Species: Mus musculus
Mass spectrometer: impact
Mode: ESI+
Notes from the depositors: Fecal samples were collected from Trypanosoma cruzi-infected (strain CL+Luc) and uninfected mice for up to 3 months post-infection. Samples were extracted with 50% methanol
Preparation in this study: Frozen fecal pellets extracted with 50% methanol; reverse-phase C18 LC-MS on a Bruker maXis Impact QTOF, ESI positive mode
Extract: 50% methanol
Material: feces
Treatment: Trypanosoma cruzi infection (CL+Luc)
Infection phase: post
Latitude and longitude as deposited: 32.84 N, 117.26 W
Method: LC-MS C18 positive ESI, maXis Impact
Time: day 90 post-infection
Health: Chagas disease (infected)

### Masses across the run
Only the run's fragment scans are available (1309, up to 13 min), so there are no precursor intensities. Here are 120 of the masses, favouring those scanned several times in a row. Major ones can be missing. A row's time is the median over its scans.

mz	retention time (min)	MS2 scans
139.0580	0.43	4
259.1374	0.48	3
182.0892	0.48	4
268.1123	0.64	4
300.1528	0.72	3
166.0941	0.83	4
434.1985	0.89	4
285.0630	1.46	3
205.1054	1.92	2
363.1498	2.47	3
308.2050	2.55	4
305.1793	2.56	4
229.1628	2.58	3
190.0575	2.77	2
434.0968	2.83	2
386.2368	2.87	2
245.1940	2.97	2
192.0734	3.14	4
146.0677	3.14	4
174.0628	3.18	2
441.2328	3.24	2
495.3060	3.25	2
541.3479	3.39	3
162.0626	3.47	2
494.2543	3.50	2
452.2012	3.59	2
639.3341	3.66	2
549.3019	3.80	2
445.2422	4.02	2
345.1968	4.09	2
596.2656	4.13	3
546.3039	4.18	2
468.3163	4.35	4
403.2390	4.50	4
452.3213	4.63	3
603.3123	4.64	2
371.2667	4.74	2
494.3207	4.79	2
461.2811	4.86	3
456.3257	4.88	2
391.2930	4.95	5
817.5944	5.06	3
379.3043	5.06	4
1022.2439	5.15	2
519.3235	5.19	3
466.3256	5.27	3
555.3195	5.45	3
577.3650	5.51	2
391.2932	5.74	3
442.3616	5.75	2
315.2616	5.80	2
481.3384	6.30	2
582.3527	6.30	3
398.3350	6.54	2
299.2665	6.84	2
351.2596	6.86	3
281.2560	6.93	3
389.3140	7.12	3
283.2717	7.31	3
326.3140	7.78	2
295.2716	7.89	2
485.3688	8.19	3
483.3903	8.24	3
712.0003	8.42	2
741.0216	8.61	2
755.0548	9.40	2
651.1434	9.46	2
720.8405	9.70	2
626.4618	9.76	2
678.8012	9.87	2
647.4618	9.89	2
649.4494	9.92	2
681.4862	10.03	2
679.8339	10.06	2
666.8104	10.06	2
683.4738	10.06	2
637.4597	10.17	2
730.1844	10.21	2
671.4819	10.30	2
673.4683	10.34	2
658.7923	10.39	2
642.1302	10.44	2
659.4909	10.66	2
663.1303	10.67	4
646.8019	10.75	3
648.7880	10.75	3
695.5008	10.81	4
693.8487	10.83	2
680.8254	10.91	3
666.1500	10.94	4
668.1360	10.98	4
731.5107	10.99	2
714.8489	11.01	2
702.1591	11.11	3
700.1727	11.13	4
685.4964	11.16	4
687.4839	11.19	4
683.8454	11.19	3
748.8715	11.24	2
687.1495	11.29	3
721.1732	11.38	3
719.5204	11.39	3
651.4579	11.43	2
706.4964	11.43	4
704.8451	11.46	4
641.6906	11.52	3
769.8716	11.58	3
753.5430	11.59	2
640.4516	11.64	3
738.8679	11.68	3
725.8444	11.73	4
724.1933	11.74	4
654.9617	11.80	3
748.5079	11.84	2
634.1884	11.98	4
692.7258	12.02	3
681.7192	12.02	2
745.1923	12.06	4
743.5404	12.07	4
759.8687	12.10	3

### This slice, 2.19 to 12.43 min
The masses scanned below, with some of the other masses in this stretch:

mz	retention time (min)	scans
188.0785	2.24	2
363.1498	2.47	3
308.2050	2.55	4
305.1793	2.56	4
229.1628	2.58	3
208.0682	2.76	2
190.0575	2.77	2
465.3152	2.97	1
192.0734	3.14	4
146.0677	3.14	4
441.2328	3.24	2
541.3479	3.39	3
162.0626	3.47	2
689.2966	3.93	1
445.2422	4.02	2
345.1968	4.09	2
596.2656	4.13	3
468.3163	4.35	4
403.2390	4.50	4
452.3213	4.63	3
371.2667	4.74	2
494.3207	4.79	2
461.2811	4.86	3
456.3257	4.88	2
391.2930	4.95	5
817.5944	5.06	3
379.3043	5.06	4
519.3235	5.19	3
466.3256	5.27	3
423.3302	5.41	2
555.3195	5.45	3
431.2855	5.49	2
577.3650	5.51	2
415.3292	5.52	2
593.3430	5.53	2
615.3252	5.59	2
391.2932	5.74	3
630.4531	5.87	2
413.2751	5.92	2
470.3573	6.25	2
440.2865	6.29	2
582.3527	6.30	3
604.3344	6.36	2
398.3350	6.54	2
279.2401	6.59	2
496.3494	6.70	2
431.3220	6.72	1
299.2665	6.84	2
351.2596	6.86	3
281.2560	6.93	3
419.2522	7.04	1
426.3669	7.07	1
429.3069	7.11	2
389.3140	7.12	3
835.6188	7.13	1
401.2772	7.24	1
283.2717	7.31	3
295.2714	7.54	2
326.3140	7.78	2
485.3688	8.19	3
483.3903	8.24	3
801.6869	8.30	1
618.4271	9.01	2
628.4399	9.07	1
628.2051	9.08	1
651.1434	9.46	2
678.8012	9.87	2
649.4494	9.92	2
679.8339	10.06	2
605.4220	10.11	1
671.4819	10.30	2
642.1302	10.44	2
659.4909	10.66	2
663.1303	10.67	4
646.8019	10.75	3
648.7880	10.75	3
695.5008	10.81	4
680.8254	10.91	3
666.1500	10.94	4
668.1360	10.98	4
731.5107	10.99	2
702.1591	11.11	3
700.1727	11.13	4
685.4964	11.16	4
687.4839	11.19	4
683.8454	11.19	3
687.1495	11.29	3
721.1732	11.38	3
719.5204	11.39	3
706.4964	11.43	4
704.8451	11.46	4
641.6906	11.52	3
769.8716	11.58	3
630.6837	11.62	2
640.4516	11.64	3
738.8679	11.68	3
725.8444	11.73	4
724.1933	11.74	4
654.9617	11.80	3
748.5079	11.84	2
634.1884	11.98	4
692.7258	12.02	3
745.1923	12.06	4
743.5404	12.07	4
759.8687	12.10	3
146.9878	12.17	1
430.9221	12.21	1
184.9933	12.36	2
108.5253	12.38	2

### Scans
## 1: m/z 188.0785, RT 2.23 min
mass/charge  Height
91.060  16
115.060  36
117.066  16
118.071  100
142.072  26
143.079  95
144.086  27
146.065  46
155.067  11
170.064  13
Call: Neutral losses: CH2O2 to 142.072. Low-mass fragments fit 117.066 C4H9N2O2+.

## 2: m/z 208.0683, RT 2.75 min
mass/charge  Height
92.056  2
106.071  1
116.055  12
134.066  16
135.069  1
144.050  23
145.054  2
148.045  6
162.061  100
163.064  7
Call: Best formula C7H8F3N3O as [M+H]+; not identified further.

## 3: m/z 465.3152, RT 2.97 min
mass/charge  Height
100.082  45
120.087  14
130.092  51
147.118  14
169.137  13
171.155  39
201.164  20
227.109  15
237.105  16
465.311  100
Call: Low-mass fragments fit 147.118 C11H15+.

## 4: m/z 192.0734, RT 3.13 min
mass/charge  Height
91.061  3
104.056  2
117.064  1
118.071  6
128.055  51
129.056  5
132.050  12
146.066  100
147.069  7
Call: Best formula C7H8F3N3 as [M+H]+; not identified further.

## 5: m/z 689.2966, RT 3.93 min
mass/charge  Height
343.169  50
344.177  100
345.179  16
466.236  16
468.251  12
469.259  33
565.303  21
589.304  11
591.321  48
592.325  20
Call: Neutral losses: H3PO4 to 591.321. Candidate ion formulas, none certain: C32H50O14P+, score 0.09.

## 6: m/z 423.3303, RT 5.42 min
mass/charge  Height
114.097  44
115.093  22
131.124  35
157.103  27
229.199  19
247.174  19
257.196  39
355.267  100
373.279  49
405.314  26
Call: Neutral losses: C5H8 to 355.267. Low-mass fragments fit 157.103 C12H13+.

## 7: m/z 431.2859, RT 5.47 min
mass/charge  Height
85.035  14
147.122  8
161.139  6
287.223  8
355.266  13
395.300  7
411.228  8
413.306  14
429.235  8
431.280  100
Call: Low-mass fragments fit 161.139 C6H17N4O+.

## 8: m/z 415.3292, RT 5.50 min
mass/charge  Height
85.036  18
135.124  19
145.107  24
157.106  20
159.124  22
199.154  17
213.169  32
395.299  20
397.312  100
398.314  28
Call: Low-mass fragments fit 159.124 C6H15N4O+.

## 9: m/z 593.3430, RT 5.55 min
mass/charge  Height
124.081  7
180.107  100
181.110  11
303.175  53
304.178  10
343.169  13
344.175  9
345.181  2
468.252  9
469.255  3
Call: The ion is C33H45N4O6+.

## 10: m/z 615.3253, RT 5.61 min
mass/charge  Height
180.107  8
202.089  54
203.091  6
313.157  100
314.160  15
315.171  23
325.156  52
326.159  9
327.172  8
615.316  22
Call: [M+Na]+ of C33H44N4O6, probably Urobilinogen, CCC1=C(C)C(Cc2[nH]c(Cc3[nH]c(CC4NC(=O)C(C)=C4CC)c(C)c3CCC(=O)O)c(CCC(=O)O)c2C)NC1=O. Class: Tetrapyrroles and derivatives.
Candidates for C33H44N4O6 [M+Na]+, with the chance of each: Urobilinogen, CCC1=C(C)C(Cc2[nH]c(Cc3[nH]c(CC4NC(=O)C(C)=C4CC)c(C)c3CCC(=O)O)c(CCC(=O)O)c2C)NC1=O 71% | CCC1=C(C)C(Cc2[nH]c(Cc3[nH]c(CC4NC(=O)C(CC)=C4C)c(C)c3CCC(=O)O)c(CCC(=O)O)c2C)NC1=O 8% | none of these 21%
Fragment ions: 615.316 precursor | 202.089 C12H12NO2+

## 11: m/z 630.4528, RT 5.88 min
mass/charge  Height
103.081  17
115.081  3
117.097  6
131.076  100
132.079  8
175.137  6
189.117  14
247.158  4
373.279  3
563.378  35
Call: C30H64NO12+; most likely C30H60O12 as [M+NH4]+. No structure assigned. Some main peaks are unassigned, so the spectrum may be mixed.

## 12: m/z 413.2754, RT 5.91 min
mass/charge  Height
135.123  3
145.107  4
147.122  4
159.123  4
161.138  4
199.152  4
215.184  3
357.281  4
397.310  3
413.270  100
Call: Candidate ion formulas, none certain: C23H41O4S+, score 0.17.

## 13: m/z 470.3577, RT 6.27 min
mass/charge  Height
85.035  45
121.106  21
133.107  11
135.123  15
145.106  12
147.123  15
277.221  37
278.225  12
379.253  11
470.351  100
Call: Low-mass fragments fit 147.123 C5H15N4O+.

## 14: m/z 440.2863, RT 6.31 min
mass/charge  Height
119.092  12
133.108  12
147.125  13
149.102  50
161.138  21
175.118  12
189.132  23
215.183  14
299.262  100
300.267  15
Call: Low-mass fragments fit 147.125 C5H15N4O+. Candidate ion formulas, none certain: C24H42NO4S+, score 0.12.

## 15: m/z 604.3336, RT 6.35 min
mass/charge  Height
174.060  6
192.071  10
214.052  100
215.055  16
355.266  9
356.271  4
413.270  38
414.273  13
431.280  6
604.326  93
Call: Best ion formula, uncertain: C34H47NNaO7+.
Candidates for C34H47NO7 [M+Na]+, with the chance of each: CC(CCC(=O)O)C1CCC2C3C(O)CC4CC(OC(=O)CC5C(=O)Nc6ccccc65)CCC4(C)C3CC(O)C12C (in silico) 23% | none of these 77%
Fragment ions: 604.326 precursor | 214.052 C12H8NO3+

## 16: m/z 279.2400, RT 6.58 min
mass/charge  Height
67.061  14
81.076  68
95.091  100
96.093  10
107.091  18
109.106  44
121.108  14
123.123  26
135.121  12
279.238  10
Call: No confident match or formula.

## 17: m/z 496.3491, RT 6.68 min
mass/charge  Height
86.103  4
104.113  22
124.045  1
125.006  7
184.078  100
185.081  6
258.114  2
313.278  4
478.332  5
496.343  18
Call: Candidate ion formulas, none certain: C28H50NO4S+, score 0.19.

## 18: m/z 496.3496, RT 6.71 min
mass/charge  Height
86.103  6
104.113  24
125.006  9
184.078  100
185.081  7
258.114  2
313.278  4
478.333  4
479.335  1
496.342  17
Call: Candidate ion formulas, none certain: C28H50NO4S+, score 0.09.

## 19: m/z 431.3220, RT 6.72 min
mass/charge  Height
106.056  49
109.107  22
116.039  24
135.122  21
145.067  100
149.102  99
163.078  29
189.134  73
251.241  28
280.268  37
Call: Unknown.

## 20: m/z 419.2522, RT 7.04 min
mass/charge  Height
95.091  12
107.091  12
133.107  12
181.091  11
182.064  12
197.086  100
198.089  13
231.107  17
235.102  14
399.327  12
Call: No annotation.

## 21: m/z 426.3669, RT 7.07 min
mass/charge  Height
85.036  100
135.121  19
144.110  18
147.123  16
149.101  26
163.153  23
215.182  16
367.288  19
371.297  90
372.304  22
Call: No annotation.

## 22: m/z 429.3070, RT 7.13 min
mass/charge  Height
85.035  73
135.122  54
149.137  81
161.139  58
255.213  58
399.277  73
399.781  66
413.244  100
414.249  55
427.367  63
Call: Low-mass fragments fit 161.139 C6H17N4O+.

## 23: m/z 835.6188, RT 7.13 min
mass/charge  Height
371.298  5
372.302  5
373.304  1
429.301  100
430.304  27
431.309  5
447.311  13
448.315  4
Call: Best ion formula, uncertain: C50H84NaO8+. Class: Steroids and steroid derivatives.

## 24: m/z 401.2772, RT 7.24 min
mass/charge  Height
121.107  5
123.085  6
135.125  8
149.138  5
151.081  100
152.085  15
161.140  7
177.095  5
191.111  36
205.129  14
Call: Best ion formula, uncertain: C19H37N4O5+. The call may need more than this one scan. Some main peaks are unassigned, so the spectrum may be mixed.

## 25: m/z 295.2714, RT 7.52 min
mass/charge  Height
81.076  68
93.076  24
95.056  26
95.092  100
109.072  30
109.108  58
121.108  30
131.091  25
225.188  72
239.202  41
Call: No confident match or formula.

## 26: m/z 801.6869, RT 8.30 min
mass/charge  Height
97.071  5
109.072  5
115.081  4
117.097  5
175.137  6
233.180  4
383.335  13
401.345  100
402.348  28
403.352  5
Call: Best ion formula, uncertain: C54H89O4+. A better scan would help confirm this.
Fragment ions: 401.345 C27H45O2+ | 383.335 C27H43O+

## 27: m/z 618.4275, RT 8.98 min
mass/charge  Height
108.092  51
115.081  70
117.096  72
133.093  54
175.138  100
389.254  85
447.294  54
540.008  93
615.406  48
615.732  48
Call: Best ion formula, uncertain: C32H60NO10+. The call may need more than this one scan. Some main peaks are unassigned, so the spectrum may be mixed.

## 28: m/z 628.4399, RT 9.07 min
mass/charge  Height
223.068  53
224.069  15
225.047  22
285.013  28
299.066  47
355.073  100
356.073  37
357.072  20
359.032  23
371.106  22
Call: Likely siloxane background ion.

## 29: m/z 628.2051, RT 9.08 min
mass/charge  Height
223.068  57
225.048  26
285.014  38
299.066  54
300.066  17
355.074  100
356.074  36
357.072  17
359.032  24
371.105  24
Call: Likely siloxane background ion. A better scan would help confirm this.

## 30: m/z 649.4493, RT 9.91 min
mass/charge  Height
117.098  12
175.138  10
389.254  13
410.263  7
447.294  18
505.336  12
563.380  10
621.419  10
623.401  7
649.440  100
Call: Neutral losses: C2H4 to 621.419.

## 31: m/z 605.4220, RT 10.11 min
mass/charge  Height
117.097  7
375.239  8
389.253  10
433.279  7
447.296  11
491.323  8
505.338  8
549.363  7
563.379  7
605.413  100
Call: Neutral losses: C3H6 to 563.379, C4H8 to 549.363.

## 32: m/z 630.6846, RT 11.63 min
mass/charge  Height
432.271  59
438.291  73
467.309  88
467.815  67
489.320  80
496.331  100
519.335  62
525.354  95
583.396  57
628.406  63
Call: Likely inorganic or metal-containing ion. A better scan would help confirm this.

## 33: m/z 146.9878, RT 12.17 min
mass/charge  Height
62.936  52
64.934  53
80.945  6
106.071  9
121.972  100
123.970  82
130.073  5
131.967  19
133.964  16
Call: Likely inorganic or metal-containing ion.

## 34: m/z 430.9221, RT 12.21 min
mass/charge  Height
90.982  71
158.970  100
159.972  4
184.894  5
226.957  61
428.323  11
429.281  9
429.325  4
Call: Likely inorganic or metal-containing ion. A better scan would help confirm this.

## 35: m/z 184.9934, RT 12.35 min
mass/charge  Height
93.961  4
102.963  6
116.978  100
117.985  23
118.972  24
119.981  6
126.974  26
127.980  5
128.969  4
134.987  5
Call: Likely inorganic or metal-containing ion.

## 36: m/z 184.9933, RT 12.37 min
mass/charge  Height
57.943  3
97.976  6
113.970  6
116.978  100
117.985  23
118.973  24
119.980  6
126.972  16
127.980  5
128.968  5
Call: Likely inorganic or metal-containing ion.

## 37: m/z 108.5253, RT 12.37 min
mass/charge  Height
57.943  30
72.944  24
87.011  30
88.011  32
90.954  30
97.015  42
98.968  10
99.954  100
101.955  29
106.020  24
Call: Likely inorganic or metal-containing ion.

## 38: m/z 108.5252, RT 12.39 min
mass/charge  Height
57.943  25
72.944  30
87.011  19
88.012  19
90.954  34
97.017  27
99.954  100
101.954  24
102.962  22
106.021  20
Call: Likely inorganic or metal-containing ion.

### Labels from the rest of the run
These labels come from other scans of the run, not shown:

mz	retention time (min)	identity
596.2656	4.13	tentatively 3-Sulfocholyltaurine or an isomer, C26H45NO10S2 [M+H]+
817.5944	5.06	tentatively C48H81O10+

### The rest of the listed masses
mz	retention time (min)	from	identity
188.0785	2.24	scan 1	unlabelled
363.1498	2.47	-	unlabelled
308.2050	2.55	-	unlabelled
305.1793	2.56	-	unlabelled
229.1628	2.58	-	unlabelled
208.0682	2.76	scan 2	probably C7H8F3N3O [M+H]+
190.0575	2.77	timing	probably [M+H-H2O]+ of the molecule that gives 208.0682 (C7H8F3N3O)
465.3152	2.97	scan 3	unlabelled
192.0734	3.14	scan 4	probably C7H8F3N3 [M+H]+
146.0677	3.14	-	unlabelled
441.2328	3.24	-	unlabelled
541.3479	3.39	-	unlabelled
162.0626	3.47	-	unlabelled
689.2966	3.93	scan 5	unlabelled
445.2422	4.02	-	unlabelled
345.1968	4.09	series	likely a PEG-type polymer or detergent, one of a series with steps of C2H4O
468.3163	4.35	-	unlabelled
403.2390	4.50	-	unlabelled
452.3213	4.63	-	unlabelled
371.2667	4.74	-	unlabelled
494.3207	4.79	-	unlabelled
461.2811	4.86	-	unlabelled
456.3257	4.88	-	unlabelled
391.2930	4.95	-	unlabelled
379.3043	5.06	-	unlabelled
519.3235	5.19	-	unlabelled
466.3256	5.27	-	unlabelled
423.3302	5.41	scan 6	unlabelled
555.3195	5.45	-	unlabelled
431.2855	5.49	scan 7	unlabelled
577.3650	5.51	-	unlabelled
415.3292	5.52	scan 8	unlabelled
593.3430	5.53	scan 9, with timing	probably [M+H]+ of the molecule that gives 615.3252 (likely Urobilinogen)
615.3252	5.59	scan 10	likely Urobilinogen, C33H44N4O6 [M+Na]+
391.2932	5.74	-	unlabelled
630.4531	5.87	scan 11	probably C30H60O12 [M+NH4]+ (the spectrum may be mixed)
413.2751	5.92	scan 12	unlabelled
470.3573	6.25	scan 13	unlabelled
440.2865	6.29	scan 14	unlabelled
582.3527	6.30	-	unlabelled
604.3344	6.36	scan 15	tentatively C34H47NNaO7+
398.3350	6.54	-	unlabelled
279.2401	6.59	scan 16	unlabelled
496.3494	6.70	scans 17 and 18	unlabelled
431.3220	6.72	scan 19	unlabelled
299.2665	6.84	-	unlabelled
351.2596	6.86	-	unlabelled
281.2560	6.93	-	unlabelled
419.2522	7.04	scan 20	unlabelled
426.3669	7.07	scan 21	unlabelled
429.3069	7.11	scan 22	unlabelled
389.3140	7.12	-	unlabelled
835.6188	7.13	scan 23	tentatively C50H84NaO8+
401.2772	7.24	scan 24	tentatively C19H37N4O5+ (the spectrum may be mixed)
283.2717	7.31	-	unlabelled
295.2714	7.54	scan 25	unlabelled
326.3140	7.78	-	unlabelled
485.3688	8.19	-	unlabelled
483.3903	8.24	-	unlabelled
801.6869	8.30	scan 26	tentatively C54H89O4+
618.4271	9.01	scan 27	tentatively C32H60NO10+ (the spectrum may be mixed)
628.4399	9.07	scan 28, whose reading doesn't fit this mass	unlabelled
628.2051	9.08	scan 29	probably a siloxane background ion
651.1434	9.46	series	likely a PEG-type polymer or detergent, one of a series with steps of C2H4O
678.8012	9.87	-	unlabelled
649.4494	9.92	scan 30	unlabelled
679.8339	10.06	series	likely a PEG-type polymer or detergent, one of a series with steps of C2H4O
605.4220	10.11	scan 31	unlabelled
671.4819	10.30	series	likely a PEG-type polymer or detergent, one of a series with steps of C2H4O
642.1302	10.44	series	likely a PEG-type polymer or detergent, one of a series with steps of C2H4O
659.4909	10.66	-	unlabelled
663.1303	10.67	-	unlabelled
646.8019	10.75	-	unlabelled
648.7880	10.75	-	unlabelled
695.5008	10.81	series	likely a PEG-type polymer or detergent, one of a series with steps of C2H4O
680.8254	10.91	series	likely a PEG-type polymer or detergent, one of a series with steps of C2H4O
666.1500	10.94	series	likely a PEG-type polymer or detergent, one of a series with steps of C2H4O
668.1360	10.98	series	likely a PEG-type polymer or detergent, one of a series with steps of C2H4O
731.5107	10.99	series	likely a PEG-type polymer or detergent, one of a series with steps of C2H4O
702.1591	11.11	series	likely a PEG-type polymer or detergent, one of a series with steps of C2H4O
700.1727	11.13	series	likely a PEG-type polymer or detergent, one of a series with steps of C2H4O
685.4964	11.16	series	likely a PEG-type polymer or detergent, one of a series with steps of C2H4O
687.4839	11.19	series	likely a PEG-type polymer or detergent, one of a series with steps of C2H4O
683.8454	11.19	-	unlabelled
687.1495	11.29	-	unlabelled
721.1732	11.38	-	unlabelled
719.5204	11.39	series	likely a PEG-type polymer or detergent, one of a series with steps of C2H4O
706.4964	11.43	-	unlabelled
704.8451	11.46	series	likely a PEG-type polymer or detergent, one of a series with steps of C2H4O
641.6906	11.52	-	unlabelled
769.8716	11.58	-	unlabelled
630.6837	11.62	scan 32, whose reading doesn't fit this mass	unlabelled
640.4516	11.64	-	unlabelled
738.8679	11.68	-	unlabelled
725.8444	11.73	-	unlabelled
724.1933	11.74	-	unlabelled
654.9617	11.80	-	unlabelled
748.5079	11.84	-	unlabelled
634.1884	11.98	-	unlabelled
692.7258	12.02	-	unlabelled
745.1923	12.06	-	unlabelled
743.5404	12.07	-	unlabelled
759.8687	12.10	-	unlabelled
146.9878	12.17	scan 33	probably an inorganic or metal-containing ion
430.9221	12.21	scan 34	probably an inorganic or metal-containing ion
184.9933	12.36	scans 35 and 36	probably an inorganic or metal-containing ion
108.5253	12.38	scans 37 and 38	probably an inorganic or metal-containing ion

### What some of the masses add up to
- At 2.76 min, 2 masses probably come from one molecule, C7H8F3N3O: 208.0682 [M+H]+ and 190.0575 [M+H-H2O]+.
- At 5.59 min, 2 masses probably come from one molecule, likely Urobilinogen (C33H44N4O6): 615.3252 [M+Na]+ and 593.3430 [M+H]+.